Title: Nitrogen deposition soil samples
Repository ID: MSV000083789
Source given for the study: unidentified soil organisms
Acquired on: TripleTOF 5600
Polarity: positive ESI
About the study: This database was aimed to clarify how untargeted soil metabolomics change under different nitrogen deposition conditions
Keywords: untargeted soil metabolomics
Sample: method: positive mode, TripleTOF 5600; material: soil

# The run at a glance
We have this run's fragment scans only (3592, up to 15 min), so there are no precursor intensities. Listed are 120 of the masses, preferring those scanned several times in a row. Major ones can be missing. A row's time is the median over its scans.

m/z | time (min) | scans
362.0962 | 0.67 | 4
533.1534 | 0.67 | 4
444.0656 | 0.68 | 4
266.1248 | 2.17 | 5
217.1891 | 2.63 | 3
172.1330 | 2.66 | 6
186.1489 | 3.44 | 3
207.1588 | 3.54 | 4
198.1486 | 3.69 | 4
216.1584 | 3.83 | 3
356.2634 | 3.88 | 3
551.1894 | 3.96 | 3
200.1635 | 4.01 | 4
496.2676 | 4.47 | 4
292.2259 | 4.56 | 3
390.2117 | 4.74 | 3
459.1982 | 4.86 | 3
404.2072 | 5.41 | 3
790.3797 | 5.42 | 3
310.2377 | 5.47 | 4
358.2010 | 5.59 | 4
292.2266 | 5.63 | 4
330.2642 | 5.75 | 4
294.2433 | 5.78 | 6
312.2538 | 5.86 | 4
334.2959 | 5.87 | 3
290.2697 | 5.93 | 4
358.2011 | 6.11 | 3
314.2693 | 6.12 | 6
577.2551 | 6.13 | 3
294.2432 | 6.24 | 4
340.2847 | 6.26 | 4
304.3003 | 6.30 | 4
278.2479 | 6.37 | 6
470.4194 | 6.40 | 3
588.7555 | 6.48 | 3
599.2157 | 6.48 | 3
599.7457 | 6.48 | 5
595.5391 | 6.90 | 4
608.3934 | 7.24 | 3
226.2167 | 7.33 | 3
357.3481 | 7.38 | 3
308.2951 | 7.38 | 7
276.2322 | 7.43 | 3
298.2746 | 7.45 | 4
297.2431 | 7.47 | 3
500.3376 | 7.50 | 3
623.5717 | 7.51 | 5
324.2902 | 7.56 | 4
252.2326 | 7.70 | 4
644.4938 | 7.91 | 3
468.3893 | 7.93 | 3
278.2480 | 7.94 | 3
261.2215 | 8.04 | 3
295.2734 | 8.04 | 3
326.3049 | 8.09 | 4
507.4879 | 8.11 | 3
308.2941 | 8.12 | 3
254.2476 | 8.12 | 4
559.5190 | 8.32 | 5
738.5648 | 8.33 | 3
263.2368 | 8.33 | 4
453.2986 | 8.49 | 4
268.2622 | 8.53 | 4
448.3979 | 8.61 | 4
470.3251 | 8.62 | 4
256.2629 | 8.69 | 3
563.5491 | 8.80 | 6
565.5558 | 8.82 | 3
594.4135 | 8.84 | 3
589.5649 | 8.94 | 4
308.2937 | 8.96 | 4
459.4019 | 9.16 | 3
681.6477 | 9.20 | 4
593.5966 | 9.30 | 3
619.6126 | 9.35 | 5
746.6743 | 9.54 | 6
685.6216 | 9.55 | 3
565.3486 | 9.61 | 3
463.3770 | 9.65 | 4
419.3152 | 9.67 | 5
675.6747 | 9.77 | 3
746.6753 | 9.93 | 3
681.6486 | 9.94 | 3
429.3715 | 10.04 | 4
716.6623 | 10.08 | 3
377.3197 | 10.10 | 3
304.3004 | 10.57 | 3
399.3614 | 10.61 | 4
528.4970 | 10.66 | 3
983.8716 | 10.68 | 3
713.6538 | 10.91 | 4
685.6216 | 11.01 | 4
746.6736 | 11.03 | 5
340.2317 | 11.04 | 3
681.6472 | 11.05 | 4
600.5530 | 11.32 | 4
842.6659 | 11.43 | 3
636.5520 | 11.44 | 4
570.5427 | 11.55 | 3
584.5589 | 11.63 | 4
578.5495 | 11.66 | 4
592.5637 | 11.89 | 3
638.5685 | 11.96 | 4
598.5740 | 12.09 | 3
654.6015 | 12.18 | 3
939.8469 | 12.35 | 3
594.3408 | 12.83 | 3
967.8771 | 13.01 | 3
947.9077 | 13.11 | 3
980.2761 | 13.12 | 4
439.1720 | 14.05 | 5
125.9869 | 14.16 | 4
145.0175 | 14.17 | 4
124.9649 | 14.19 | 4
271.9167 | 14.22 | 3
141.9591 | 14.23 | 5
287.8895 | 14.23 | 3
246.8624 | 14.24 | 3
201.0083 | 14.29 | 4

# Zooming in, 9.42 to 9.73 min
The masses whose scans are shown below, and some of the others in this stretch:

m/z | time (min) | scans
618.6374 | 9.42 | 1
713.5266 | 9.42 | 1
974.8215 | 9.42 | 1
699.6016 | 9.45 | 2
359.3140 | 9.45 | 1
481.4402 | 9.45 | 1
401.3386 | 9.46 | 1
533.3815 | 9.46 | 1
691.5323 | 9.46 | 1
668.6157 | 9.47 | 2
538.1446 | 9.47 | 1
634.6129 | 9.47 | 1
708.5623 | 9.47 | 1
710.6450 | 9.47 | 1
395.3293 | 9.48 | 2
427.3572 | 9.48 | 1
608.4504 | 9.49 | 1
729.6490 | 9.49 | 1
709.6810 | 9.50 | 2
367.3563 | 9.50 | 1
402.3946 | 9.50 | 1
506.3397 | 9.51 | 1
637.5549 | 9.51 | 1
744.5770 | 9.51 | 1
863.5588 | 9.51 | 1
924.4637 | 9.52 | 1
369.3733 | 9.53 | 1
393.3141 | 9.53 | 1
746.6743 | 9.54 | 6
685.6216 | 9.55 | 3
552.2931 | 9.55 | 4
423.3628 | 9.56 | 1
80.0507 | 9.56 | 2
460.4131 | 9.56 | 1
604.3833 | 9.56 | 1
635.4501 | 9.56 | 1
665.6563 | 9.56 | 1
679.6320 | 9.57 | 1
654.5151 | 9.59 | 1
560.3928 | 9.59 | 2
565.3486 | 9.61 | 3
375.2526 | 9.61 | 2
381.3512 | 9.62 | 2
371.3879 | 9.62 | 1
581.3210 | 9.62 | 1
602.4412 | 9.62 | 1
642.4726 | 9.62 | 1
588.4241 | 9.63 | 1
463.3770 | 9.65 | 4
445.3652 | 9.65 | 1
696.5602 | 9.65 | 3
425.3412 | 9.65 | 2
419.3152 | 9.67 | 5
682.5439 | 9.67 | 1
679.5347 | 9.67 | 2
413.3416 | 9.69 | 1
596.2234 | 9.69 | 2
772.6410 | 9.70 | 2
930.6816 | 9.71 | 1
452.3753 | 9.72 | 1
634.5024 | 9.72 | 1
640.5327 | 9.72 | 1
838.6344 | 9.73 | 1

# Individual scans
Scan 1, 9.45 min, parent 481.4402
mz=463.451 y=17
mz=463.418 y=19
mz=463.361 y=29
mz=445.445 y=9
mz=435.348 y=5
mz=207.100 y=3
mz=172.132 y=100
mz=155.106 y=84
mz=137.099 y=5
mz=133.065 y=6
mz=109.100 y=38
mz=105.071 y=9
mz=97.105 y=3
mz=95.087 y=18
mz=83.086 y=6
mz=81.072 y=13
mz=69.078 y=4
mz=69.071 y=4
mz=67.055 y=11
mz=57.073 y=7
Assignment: Fragments with one fitting formula: 105.071 C8H9+, 83.086 C6H11+, 67.055 C5H7+. Formula: undetermined. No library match.

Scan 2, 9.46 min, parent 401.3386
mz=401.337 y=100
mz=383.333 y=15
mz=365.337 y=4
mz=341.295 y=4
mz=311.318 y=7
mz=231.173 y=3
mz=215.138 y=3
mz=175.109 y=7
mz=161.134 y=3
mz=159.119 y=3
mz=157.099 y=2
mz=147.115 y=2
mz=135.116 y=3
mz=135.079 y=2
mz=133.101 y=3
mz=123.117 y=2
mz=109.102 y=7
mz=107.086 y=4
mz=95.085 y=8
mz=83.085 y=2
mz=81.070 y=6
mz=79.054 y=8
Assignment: The ion is C27H45O2+. (p = 0.98). Class: Steroids and steroid derivatives.
Assigned peaks: 79.054 C6H7+; 81.070 C6H9+; 83.085 C6H11+; 95.085 C7H11+; 107.086 C8H11+; 109.102 C8H13+; 123.117 C9H15+; 133.101 C10H13+; 135.079 C9H11O+; 135.116 C10H15+; 147.115 C11H15+; 161.134 C12H17+; 231.173 C16H23O+; 383.333 C27H43O+ loss of H2O; 401.337 precursor
Possible structures for C27H44O2 [M+H]+ (probability): alfacalcidol, C=C1C(=CC=C2CCCC3(C)C2CCC3C(C)CCCC(C)C)CC(O)CC1O: 0.23; 7-Oxocholesterol, CC(C)CCCC(C)C1CCC2C3C(=O)C=C4CC(O)CCC4(C)C3CCC12C: 0.07; 7-Dehydrocholesterol 5,6-oxide, CC(C)CCCC(C)C1CCC2C3=CC4OC45CC(O)CCC5(C)C3CCC21C: 0.07; none of these: 0.63

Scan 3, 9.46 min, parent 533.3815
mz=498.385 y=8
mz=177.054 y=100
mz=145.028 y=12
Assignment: Ion C32H53O6+, likely [M+H]+ of C32H52O6; structure open. (p = 0.82).
Assigned peaks: 145.028 C9H5O2+; 177.054 C10H9O3+
Possible structures for C32H52O6 [M+H]+ (probability): COc1cc(C=CC(=O)OCCCCCCCCCCCCCCCCCCCCCC(=O)O)ccc1O: 0.47; none of these: 0.53

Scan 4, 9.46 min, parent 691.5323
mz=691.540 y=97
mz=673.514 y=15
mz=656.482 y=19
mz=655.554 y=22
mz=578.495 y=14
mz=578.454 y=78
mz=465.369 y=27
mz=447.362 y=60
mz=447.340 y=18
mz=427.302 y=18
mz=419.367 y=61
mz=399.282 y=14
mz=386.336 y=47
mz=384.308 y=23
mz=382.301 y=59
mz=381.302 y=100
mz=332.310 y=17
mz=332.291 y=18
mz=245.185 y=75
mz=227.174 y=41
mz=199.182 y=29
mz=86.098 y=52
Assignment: Losses from the precursor: HCl to 655.554. Fragments with one fitting formula: 86.098 C5H12N+. Commonly read as 86.098 (leucine or isoleucine immonium), though other structures fit. Formula: undetermined. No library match.

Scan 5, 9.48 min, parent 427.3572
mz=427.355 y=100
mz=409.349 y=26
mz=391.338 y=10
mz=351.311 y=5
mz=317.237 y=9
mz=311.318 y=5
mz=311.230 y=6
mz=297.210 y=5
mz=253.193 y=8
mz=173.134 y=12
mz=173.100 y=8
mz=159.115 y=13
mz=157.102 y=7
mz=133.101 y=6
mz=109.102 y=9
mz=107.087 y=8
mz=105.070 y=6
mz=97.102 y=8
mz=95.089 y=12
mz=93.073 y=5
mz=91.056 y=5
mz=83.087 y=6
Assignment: The ion is C29H47O2+. (p = 0.97). Class: Steroids and steroid derivatives.
Assigned peaks: 83.087 C6H11+; 91.056 C7H7+; 97.102 C7H13+; 105.070 C8H9+; 107.087 C8H11+; 109.102 C8H13+; 133.101 C10H13+; 157.102 C12H13+; 173.134 C13H17+; 253.193 C19H25+; 391.338 C29H43+ loss of 2 H2O; 409.349 C29H45O+ loss of H2O; 427.355 precursor
Possible structures for C29H46O2 [M+H]+ (probability): CC(C)=CCCC(C)C1CCC2C3=C(CCC21C)C1(C)CCC(O)C(C)(C=O)C1CC3: 0.14; CC(C)CCCC(C)C1C(=O)CC2C3CC=C4C(C)(CCC(O)C45CC5)C3CCC21C: 0.08; CC(C)CCCC(C)C1CC(O)C2C3CC=C4C5(CC5)C(=O)CCC4(C)C3CCC12C: 0.04; none of these: 0.74

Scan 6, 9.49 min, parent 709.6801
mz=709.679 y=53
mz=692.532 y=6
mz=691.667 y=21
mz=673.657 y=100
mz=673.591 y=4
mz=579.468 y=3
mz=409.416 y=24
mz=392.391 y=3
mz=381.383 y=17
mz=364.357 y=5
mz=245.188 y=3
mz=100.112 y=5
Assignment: Ion C44H89N2O4+, likely [M+H]+ of C44H88N2O4; structure open. (p = 0.91). Class: Fatty Acyls.
Assigned peaks: 100.112 C6H14N+; 364.357 C24H46NO+; 381.383 C24H49N2O+; 409.416 C26H53N2O+; 673.657 C44H85N2O2+ loss of 2 H2O; 691.667 C44H87N2O3+ loss of H2O; 709.679 precursor
Possible structures for C44H88N2O4 [M+H]+ (probability): CCCCCCC(O)CCCCCCCCCCC(=O)NCCCCCCCCNC(=O)CCCCCCCCCCC(O)CCCCCC (in silico): 0.13; 2-hydroxy-N-[4-(2-hydroxyicosanoylamino)butyl]icosanamide, CCCCCCCCCCCCCCCCCCC(O)C(=O)NCCCCNC(=O)C(O)CCCCCCCCCCCCCCCCCC: 0.04; CCCCCCCCC(O)CCCCCCCCCCC(=O)NCCCCCCNC(=O)CCCCCCCCCCC(O)CCCCCC (in silico): 0.03; none of these: 0.80

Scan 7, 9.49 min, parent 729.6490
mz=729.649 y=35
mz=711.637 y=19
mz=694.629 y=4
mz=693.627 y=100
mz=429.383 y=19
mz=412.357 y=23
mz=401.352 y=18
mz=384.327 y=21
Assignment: Ion C46H85N2O4+, likely [M+H]+ of C46H84N2O4; structure open. (p = 0.72).
Assigned peaks: 384.327 C26H42NO+; 401.352 C26H45N2O+; 412.357 C28H46NO+; 429.383 C28H49N2O+; 693.627 C46H81N2O2+ loss of 2 H2O; 711.637 C46H83N2O3+ loss of H2O; 729.649 precursor

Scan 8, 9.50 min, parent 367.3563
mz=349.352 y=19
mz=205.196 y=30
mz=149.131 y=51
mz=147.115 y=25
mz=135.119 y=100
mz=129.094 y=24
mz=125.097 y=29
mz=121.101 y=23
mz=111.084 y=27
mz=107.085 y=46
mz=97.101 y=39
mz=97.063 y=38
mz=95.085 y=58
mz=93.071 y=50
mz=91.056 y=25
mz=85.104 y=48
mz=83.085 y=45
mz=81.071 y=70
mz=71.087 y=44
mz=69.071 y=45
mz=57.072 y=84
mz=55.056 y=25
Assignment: The ion is C24H47O2+. This ion alone may not settle the call.

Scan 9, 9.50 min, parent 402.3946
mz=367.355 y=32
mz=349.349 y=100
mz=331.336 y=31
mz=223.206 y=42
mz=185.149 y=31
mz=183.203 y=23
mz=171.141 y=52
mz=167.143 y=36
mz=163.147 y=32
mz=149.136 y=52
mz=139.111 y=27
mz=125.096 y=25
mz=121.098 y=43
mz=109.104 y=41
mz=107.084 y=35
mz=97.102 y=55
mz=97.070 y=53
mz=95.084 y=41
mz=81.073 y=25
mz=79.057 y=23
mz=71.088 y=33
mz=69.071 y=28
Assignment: Best ion formula, uncertain: C24H52NO3+. This ion alone may not settle the call.

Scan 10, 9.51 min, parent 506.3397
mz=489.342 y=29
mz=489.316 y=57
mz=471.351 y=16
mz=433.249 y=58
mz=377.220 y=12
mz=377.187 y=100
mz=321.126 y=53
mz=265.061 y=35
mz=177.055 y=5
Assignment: [M+NH4]+ of C29H45O4P; best candidate, uncertain: bis(2,4-ditert-butylphenyl) methyl phosphate, COP(=O)(Oc1ccc(C(C)(C)C)cc1C(C)(C)C)Oc1ccc(C(C)(C)C)cc1C(C)(C)C. (p = 0.63).
Assigned peaks: 265.061 C13H14O4P+; 321.126 C17H22O4P+; 377.187 C21H30O4P+; 433.249 C25H38O4P+ loss of C4H11N; 489.316 C29H46O4P+ loss of NH3
Possible structures for C29H45O4P [M+NH4]+ (probability): bis(2,4-ditert-butylphenyl) methyl phosphate, COP(=O)(Oc1ccc(C(C)(C)C)cc1C(C)(C)C)Oc1ccc(C(C)(C)C)cc1C(C)(C)C: 0.63; none of these: 0.37

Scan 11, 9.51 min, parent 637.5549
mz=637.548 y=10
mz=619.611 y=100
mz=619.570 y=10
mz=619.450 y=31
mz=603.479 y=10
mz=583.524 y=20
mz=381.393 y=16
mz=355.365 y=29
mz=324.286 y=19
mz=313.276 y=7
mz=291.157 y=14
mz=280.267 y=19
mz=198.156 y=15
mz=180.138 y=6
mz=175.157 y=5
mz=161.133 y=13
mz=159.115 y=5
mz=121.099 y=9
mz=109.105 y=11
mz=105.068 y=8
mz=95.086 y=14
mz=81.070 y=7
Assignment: Losses from the precursor: 3 H2O to 583.524. Fragments with one fitting formula: 161.133 C12H17+, 95.086 C7H11+, 81.070 C6H9+. Formula: undetermined. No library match.

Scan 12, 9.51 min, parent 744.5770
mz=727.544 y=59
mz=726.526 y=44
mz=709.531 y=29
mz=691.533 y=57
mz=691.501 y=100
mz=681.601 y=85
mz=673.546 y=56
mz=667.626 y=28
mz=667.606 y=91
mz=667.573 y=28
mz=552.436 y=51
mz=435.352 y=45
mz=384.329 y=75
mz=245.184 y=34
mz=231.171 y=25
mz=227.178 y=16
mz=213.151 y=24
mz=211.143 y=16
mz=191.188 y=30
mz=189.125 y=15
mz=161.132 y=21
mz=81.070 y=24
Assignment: Fragments with one fitting formula: 81.070 C6H9+. Formula: undetermined. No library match.

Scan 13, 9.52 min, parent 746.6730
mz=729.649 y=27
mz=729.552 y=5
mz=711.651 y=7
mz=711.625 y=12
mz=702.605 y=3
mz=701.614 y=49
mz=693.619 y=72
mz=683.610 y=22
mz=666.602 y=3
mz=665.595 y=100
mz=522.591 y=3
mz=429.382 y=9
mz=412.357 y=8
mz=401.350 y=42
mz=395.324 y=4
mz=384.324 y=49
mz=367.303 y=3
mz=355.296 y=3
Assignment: Elutes with scan 7, and the two masses fit one molecule, C46H84N2O4, as [M+H]+ there and [M+NH4]+ here. So this ion is probably C46H88N3O4+.
Assigned peaks: 395.324 C23H43N2O3+; 412.357 C23H46N3O3+; 429.382 C28H49N2O+; 665.595 C44H77N2O2+; 683.610 C44H79N2O3+; 701.614 C44H81N2O4+ loss of C2H7N; 729.649 C46H85N2O4+ loss of NH3

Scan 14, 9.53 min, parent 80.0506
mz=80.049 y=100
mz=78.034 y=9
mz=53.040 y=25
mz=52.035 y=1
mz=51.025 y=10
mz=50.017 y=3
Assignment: The ion is C5H6N+.

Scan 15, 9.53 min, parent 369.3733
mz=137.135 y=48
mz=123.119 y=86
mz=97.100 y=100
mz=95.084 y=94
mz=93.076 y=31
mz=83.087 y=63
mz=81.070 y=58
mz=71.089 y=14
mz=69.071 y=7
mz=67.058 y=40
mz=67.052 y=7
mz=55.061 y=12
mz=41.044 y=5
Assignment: Best ion formula, uncertain: C24H49O2+. (p = 0.75).
Assigned peaks: 69.071 C5H9+; 81.070 C6H9+; 83.087 C6H11+; 95.084 C7H11+; 97.100 C7H13+
Possible structures for C24H48O2 [M+H]+ (probability): tetracos-15-ene-1,2-diol, CCCCCCCCC=CCCCCCCCCCCCCC(O)CO: 0.07; Ethyl docosanoate, CCCCCCCCCCCCCCCCCCCCCC(=O)OCC: 0.04; 20-Tetracosene-1,18-diol, CCCC=CCC(O)CCCCCCCCCCCCCCCCCO: 0.03; none of these: 0.86

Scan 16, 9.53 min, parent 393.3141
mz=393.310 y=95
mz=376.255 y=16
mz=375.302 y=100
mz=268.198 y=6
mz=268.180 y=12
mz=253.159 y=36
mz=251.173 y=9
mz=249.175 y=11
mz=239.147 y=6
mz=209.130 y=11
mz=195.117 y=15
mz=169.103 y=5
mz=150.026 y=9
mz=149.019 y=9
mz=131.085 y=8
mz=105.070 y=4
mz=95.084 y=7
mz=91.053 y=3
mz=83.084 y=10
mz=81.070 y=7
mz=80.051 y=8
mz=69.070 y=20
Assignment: Losses from the precursor: H2O to 375.302. Tentative formulas, best first: C28H41O+ 0.84; C23H41N2O3+ 0.13. Assuming C28H41O+: peaks explained: 375.302 C28H39+, 253.159 C18H21O+, 195.117 C15H15+, 131.085 C10H11+, 83.084 C6H11+, 81.070 C6H9+, 69.070 C5H9+. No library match.

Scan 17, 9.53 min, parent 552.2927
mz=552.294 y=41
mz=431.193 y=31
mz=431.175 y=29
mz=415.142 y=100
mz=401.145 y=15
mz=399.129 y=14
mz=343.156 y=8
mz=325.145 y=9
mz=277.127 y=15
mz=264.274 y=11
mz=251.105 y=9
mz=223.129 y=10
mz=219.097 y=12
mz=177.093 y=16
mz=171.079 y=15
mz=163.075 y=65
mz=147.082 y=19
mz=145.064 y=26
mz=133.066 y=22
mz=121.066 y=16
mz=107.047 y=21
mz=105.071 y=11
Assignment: Best ion formula, uncertain: C32H42NO7+. A better scan would help confirm this. (p = 0.78).
Assigned peaks: 105.071 C8H9+; 121.066 C8H9O+; 133.066 C9H9O+; 145.064 C10H9O+; 147.082 C10H11O+; 163.075 C10H11O2+; 171.079 C12H11O+; 251.105 C17H15O2+; 277.127 C12H21O7+; 325.145 C20H21O4+; 343.156 C20H23O5+; 552.294 precursor

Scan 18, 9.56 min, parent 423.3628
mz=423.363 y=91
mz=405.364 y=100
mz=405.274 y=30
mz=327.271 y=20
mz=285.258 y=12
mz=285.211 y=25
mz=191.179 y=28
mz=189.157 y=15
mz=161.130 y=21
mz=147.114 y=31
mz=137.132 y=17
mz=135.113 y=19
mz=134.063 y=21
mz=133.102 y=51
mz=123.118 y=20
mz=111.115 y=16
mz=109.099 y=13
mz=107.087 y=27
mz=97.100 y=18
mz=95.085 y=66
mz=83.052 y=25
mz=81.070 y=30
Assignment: Best ion formula, uncertain: C30H47O+. A better scan would help confirm this.

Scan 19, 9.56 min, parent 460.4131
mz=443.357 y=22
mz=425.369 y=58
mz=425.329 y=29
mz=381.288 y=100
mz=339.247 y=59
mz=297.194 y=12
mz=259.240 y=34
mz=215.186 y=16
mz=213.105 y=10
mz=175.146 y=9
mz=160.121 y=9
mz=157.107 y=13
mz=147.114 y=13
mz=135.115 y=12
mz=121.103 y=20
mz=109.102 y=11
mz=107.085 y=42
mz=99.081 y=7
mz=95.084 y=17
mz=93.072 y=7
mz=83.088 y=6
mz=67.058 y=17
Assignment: Best ion formula, uncertain: C30H54NO2+.

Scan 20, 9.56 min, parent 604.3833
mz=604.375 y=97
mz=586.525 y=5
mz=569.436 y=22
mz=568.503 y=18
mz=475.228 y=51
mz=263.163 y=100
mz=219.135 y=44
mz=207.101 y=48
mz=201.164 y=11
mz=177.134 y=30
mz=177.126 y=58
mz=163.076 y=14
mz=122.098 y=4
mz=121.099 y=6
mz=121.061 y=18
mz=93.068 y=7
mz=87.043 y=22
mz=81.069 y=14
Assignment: Fragments with one fitting formula: 87.043 C4H7O2+. Tentative formulas, best first: C32H55NNaO8+ 0.09. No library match.

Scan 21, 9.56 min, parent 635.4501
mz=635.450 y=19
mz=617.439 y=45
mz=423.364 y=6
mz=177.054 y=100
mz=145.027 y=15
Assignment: [M+H]+ of C37H62O8; a weak lead is COc1cc(C=CC(=O)OCCCCCCCCCCCCCCCCCCCCCCCC(=O)OCC(O)CO)ccc1O or something close to it. (p = 0.51). Class: Cinnamic acids and derivatives.
Assigned peaks: 177.054 C10H9O3+; 423.364 C30H47O+; 617.439 C37H61O7+ loss of H2O; 635.450 precursor
Possible structures for C37H62O8 [M+H]+ (probability): COc1cc(C=CC(=O)OCCCCCCCCCCCCCCCCCCCCCCCC(=O)OCC(O)CO)ccc1O: 0.36; COc1cc(C=CC(=O)OCC(O)COC(=O)CCCCCCCCCCCCCCCCCCCCCCCO)ccc1O (in silico): 0.04; none of these: 0.60

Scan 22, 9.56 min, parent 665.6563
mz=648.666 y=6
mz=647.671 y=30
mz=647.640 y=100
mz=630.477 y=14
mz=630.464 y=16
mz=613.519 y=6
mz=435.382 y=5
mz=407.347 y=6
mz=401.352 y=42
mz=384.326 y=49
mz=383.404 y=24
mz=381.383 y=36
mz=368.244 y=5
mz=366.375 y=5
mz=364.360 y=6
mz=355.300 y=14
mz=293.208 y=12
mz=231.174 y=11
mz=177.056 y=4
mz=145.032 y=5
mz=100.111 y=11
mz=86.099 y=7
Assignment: The ion is C42H85N2O3+. A better scan would help confirm this.

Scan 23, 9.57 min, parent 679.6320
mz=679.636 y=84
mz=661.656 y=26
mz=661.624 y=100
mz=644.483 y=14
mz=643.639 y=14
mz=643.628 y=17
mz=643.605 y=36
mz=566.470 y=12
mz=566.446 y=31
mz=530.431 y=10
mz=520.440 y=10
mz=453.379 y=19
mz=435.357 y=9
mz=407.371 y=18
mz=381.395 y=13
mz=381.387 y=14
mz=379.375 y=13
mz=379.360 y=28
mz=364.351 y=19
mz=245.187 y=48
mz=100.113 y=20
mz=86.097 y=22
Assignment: Losses from the precursor: H2O to 661.624. Fragments with one fitting formula: 100.113 C6H14N+, 86.097 C5H12N+. Commonly read as 86.097 (leucine or isoleucine immonium), though other structures fit. Formula: undetermined. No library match.

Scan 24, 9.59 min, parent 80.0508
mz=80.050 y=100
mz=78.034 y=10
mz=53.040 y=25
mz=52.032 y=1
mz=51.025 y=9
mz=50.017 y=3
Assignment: Losses from the precursor: HCN to 53.040. Fragments with one fitting formula: 78.034 C5H4N+. Formula: undetermined. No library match.

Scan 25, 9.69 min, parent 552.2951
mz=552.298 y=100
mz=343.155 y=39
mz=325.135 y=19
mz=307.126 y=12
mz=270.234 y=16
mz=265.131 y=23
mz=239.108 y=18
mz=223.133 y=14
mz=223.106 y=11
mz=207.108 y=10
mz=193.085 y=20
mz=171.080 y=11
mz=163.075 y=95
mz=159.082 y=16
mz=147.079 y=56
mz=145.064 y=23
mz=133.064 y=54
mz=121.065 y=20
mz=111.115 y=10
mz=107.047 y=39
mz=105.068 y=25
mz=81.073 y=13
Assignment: Best ion formula, uncertain: C32H42NO7+. (p = 0.80).
Assigned peaks: 121.065 C8H9O+; 133.064 C9H9O+; 145.064 C10H9O+; 159.082 C11H11O+; 163.075 C10H11O2+; 171.080 C12H11O+; 193.085 C11H13O3+; 223.133 C13H19O3+; 239.108 C16H15O2+; 343.155 C20H23O5+; 552.298 precursor

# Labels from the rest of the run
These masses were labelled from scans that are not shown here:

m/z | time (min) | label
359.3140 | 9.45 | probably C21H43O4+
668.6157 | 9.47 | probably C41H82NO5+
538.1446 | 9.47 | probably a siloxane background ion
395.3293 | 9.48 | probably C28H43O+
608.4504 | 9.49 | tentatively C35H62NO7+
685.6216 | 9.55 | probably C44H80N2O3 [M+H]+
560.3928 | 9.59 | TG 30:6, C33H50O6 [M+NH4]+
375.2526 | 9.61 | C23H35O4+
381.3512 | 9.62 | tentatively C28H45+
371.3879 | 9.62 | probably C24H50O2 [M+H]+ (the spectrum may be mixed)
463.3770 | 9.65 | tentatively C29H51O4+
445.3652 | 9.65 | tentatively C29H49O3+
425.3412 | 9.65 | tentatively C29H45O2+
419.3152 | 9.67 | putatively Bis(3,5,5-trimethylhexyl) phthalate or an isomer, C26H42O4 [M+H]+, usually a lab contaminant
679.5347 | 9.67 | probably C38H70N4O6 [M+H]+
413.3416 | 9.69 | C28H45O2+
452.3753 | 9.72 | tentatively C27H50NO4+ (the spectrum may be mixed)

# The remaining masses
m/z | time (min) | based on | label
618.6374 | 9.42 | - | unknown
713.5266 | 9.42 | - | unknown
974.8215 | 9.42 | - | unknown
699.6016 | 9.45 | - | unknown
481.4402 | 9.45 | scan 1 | unknown
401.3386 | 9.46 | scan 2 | C27H45O2+
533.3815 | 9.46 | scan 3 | probably C32H52O6 [M+H]+
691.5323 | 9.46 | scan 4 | unknown
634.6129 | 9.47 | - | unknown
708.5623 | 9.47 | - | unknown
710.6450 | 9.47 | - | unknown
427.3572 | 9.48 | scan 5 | C29H47O2+
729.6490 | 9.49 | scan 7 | probably C46H84N2O4 [M+H]+
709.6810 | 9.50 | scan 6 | probably C44H88N2O4 [M+H]+
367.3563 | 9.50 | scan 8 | probably C24H47O2+
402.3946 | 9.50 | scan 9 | tentatively C24H52NO3+
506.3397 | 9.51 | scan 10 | tentatively bis(2,4-ditert-butylphenyl) methyl phosphate, C29H45O4P [M+NH4]+, usually a lab contaminant
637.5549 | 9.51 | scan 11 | unknown
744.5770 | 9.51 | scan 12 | unknown
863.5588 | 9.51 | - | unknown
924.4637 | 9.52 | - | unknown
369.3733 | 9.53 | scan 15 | tentatively C24H49O2+
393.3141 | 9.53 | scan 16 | unknown
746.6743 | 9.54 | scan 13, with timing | probably [M+NH4]+ of the molecule that gives 729.6490 (C46H84N2O4)
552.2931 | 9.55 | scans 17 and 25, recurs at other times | tentatively C32H42NO7+ (perhaps background, or a peak's tail)
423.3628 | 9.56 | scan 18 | tentatively C30H47O+
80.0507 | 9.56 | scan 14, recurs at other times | probably C5H6N+ (perhaps background, or a peak's tail)
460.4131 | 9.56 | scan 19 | tentatively C30H54NO2+
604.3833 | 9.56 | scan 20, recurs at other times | unknown (perhaps background, or a peak's tail)
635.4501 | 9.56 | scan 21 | tentatively COc1cc(C=CC(=O)OCCCCCCCCCCCCCCCCCCCCCCCC(=O)OCC(O)CO)ccc1O or an isomer, C37H62O8 [M+H]+
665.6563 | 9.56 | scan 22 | probably C42H85N2O3+
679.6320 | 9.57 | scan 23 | unknown
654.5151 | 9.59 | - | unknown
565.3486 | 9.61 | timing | probably [M+Na]+ of the molecule that gives 560.3928 (TG 30:6)
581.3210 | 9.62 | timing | probably [M+K]+ of the molecule that gives 560.3928 (TG 30:6)
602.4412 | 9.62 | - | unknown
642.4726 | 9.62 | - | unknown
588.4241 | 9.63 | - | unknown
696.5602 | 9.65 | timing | probably [M+NH4]+ of the molecule that gives 679.5347 (C38H70N4O6)
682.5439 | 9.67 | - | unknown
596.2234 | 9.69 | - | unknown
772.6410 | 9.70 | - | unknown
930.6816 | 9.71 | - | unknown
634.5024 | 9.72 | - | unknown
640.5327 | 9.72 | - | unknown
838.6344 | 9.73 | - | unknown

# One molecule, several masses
- At 9.49 min, 2 masses probably come from one molecule, C46H84N2O4: 729.6490 [M+H]+ and 746.6743 [M+NH4]+.
- At 9.59 min, 3 masses probably come from one molecule, TG 30:6 (C33H50O6): 560.3928 [M+NH4]+, 565.3486 [M+Na]+ and 581.3210 [M+K]+.
- At 9.67 min, 2 masses probably come from one molecule, C38H70N4O6: 679.5347 [M+H]+ and 696.5602 [M+NH4]+.